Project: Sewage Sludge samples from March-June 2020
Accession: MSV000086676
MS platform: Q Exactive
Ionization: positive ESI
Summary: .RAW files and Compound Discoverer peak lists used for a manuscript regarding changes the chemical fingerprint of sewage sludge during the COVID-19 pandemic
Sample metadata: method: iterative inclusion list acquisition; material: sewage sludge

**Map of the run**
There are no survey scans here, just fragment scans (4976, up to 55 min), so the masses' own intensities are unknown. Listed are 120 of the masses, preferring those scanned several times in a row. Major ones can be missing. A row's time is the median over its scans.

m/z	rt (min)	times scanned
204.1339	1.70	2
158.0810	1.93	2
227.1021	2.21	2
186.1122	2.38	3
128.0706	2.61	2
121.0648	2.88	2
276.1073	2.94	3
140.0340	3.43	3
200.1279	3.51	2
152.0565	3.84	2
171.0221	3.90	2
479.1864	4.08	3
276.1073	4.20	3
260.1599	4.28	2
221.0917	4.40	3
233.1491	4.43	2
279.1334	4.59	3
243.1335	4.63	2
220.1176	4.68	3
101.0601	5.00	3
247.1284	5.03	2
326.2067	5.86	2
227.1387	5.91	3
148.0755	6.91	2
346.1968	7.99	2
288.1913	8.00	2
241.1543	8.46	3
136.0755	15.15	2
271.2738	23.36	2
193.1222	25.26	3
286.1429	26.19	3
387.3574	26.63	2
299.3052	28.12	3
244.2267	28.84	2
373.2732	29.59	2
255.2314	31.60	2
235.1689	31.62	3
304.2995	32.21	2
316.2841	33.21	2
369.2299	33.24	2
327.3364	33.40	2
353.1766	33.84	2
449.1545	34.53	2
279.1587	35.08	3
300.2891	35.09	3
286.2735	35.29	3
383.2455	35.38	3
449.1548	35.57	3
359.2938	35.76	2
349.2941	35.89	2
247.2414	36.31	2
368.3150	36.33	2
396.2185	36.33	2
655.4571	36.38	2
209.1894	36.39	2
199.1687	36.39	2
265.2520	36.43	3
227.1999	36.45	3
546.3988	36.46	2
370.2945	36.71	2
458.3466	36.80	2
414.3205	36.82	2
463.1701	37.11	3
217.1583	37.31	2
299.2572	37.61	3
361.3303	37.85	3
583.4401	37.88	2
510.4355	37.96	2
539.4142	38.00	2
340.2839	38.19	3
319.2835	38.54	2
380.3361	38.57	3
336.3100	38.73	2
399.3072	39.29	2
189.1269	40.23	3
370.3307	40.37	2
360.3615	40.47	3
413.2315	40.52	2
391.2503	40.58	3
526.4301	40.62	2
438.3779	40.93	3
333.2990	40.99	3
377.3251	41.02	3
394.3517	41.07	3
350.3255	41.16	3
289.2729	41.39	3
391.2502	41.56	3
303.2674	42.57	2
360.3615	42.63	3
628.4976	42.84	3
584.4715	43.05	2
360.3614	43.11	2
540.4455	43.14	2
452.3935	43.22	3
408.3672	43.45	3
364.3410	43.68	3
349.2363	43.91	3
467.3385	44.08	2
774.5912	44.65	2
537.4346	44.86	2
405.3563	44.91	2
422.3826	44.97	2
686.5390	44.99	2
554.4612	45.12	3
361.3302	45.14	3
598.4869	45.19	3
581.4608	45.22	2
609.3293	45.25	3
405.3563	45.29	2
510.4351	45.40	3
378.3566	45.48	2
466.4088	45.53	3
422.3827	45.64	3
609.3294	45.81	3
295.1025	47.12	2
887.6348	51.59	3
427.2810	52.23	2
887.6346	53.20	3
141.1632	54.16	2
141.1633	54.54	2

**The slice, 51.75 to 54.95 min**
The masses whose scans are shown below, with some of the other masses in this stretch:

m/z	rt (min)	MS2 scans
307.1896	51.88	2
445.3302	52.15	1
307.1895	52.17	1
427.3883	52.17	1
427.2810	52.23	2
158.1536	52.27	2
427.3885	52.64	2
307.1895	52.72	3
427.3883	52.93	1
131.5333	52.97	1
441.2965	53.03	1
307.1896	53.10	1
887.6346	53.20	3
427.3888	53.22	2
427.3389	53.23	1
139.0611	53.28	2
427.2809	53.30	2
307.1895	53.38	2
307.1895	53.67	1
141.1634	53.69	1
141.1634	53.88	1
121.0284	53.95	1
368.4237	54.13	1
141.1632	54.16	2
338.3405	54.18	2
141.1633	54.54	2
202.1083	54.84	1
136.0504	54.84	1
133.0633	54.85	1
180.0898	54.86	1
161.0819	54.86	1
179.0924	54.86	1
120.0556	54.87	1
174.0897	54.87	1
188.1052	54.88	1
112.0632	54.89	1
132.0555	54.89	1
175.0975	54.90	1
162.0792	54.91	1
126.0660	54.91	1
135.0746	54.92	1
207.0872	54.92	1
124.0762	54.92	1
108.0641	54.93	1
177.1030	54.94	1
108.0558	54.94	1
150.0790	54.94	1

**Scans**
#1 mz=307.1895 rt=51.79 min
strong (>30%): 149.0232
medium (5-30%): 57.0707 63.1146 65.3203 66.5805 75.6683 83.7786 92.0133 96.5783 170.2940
Ion C18H27O4+, likely [M+H]+ of C18H26O4; structure open. Class: Benzene and substituted derivatives.
Peaks: 57.0707 C4H9+ | 149.0232 C8H5O3+

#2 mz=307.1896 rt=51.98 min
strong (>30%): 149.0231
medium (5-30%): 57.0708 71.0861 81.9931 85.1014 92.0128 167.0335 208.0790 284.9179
Ion C18H27O4+, likely [M+H]+ of C18H26O4; structure open. Class: Benzene and substituted derivatives.
Peaks: 57.0708 C4H9+ | 71.0861 C5H11+ | 85.1014 C6H13+ | 149.0231 C8H5O3+ | 167.0335 C8H7O4+

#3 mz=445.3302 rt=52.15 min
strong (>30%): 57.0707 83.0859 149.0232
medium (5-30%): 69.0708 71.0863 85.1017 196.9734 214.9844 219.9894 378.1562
Ion C28H45O4+, likely [M+H]+ of C28H44O4; structure open.
Peaks: 57.0707 C4H9+ | 69.0708 C5H9+ | 71.0863 C5H11+ | 83.0859 C6H11+ | 85.1017 C6H13+ | 149.0232 C8H5O3+

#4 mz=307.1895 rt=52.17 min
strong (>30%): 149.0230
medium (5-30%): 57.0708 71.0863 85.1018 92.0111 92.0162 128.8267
Ion C18H27O4+, likely [M+H]+ of C18H26O4; structure open. Class: Benzene and substituted derivatives.
Peaks: 57.0708 C4H9+ | 71.0863 C5H11+ | 85.1018 C6H13+ | 149.0230 C8H5O3+

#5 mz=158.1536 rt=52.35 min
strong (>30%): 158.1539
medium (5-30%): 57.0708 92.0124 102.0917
Ion C9H20NO+, likely [M+H]+ of C9H19NO; structure open.
Possible structures for C9H19NO [M+H]+ (probability): N-tert-butyl-2,2-dimethylpropanamide, CC(C)(C)NC(=O)C(C)(C)C, p=0.12 | N,N-dibutylformamide, CCCCN(C=O)CCCC, p=0.05 | something else, p=0.83
Peaks: 57.0708 C4H9+ | 102.0917 C5H12NO+ loss of C4H8 | 158.1539 C9H20NO+ (precursor)

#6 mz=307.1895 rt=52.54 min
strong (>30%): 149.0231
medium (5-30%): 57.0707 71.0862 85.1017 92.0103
Ion C18H27O4+, likely [M+H]+ of C18H26O4; structure open. Class: Benzene and substituted derivatives.
Peaks: 57.0707 C4H9+ | 71.0862 C5H11+ | 85.1017 C6H13+ | 149.0231 C8H5O3+

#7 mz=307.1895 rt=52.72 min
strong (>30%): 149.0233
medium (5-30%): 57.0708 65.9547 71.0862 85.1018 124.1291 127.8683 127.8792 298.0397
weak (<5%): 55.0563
Ion C18H27O4+, likely [M+H]+ of C18H26O4; structure open. Class: Benzene and substituted derivatives.
Peaks: 57.0708 C4H9+ | 71.0862 C5H11+ | 85.1018 C6H13+ | 149.0233 C8H5O3+

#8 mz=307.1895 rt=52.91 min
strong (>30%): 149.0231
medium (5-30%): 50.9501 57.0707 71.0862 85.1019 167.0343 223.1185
Ion C18H27O4+, likely [M+H]+ of C18H26O4; structure open. Class: Benzene and substituted derivatives.
Peaks: 57.0707 C4H9+ | 71.0862 C5H11+ | 85.1019 C6H13+ | 149.0231 C8H5O3+ | 167.0343 C8H7O4+

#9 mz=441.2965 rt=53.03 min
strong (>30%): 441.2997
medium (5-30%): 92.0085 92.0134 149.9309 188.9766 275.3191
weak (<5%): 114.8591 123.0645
Composition C26H42NaO4+; not identified further. This ion alone may not settle the call.

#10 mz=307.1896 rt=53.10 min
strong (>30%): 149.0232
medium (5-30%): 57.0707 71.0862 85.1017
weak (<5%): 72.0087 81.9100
Ion C18H27O4+, likely [M+H]+ of C18H26O4; structure open. Class: Benzene and substituted derivatives.
Peaks: 57.0707 C4H9+ | 71.0862 C5H11+ | 85.1017 C6H13+ | 149.0232 C8H5O3+

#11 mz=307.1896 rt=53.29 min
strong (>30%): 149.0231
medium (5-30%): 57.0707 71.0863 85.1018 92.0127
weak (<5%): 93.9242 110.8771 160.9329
Ion C18H27O4+, likely [M+H]+ of C18H26O4; structure open. Class: Benzene and substituted derivatives.
Peaks: 57.0707 C4H9+ | 71.0863 C5H11+ | 85.1018 C6H13+ | 149.0231 C8H5O3+

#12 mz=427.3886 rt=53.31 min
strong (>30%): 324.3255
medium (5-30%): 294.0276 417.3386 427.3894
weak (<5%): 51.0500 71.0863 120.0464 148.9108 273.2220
Tentative composition C25H51N2O3+.

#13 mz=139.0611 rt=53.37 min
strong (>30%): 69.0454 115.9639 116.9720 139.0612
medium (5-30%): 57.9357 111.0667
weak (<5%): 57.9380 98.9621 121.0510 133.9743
Mass differences fit CO to 111.0667. Low-mass fragments fit 111.0667 C4H7N4+.

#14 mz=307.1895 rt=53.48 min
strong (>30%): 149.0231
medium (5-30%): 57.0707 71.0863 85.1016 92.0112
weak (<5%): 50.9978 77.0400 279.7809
Ion C18H27O4+, likely [M+H]+ of C18H26O4; structure open. Class: Benzene and substituted derivatives.
Peaks: 57.0707 C4H9+ | 71.0863 C5H11+ | 85.1016 C6H13+ | 149.0231 C8H5O3+

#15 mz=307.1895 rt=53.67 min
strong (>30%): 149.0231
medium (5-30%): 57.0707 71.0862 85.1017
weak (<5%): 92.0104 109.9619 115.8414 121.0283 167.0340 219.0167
Ion C18H27O4+, likely [M+H]+ of C18H26O4; structure open. Class: Benzene and substituted derivatives.
Peaks: 57.0707 C4H9+ | 71.0862 C5H11+ | 85.1017 C6H13+ | 149.0231 C8H5O3+ | 167.0340 C8H7O4+

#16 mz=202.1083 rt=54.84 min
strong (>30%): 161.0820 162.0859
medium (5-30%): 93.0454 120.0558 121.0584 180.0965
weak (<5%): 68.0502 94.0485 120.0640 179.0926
Composition C10H12N5+; not identified further. A better scan would help confirm this. Some main peaks are unassigned, so the spectrum may be mixed.

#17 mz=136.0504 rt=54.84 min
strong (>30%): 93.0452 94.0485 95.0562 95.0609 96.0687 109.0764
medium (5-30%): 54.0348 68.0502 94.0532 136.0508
Mass differences fit HNCO to 93.0452. Low-mass fragments fit 93.0452 C5H5N2+.

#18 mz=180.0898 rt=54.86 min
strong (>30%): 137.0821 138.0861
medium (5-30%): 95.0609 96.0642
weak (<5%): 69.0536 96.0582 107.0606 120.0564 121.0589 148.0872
Low-mass fragments fit 137.0821 C6H9N4+, 95.0609 C5H7N2+.

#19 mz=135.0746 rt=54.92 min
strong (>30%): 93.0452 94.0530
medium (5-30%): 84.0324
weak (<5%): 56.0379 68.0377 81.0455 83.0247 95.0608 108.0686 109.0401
Ion C7H8N3+, likely [M+H]+ of C7H7N3; structure open. The selected precursor is its M+1 isotope peak.

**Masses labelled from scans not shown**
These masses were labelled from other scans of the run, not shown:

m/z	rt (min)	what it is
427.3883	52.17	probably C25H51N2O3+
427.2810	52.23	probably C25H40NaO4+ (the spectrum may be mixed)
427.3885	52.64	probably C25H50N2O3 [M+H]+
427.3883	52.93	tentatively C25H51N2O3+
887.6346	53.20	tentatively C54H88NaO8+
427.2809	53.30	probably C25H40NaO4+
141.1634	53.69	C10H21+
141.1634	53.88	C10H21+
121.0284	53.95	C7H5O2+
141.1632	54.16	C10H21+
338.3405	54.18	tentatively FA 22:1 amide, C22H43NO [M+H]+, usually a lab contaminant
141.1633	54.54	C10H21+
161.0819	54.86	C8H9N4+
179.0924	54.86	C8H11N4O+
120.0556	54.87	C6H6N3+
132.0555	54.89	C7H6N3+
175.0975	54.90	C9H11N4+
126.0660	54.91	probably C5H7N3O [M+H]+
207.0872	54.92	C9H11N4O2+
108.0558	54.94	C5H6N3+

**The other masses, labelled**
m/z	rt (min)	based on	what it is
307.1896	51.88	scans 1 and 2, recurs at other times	probably C18H26O4 [M+H]+ (perhaps background, or a peak's tail)
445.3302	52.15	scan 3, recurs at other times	probably C28H44O4 [M+H]+ (perhaps background, or a peak's tail)
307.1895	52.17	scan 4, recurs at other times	probably C18H26O4 [M+H]+ (perhaps background, or a peak's tail)
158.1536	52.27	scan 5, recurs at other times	probably C9H19NO [M+H]+ (perhaps background, or a peak's tail)
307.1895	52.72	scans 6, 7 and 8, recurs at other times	probably C18H26O4 [M+H]+ (perhaps background, or a peak's tail)
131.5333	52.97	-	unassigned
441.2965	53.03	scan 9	probably C26H42NaO4+
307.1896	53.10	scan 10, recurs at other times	probably C18H26O4 [M+H]+ (perhaps background, or a peak's tail)
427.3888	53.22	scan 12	tentatively C25H51N2O3+
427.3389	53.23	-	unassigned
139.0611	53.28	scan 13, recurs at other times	unassigned (perhaps background, or a peak's tail)
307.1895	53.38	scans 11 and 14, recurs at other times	probably C18H26O4 [M+H]+ (perhaps background, or a peak's tail)
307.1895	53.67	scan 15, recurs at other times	probably C18H26O4 [M+H]+ (perhaps background, or a peak's tail)
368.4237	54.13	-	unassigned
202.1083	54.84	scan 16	probably C10H12N5+ (the spectrum may be mixed)
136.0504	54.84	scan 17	unassigned
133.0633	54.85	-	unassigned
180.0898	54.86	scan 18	unassigned
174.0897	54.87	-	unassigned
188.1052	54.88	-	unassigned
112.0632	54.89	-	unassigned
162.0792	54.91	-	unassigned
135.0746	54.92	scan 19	perhaps an isotope peak of C7H8N3+
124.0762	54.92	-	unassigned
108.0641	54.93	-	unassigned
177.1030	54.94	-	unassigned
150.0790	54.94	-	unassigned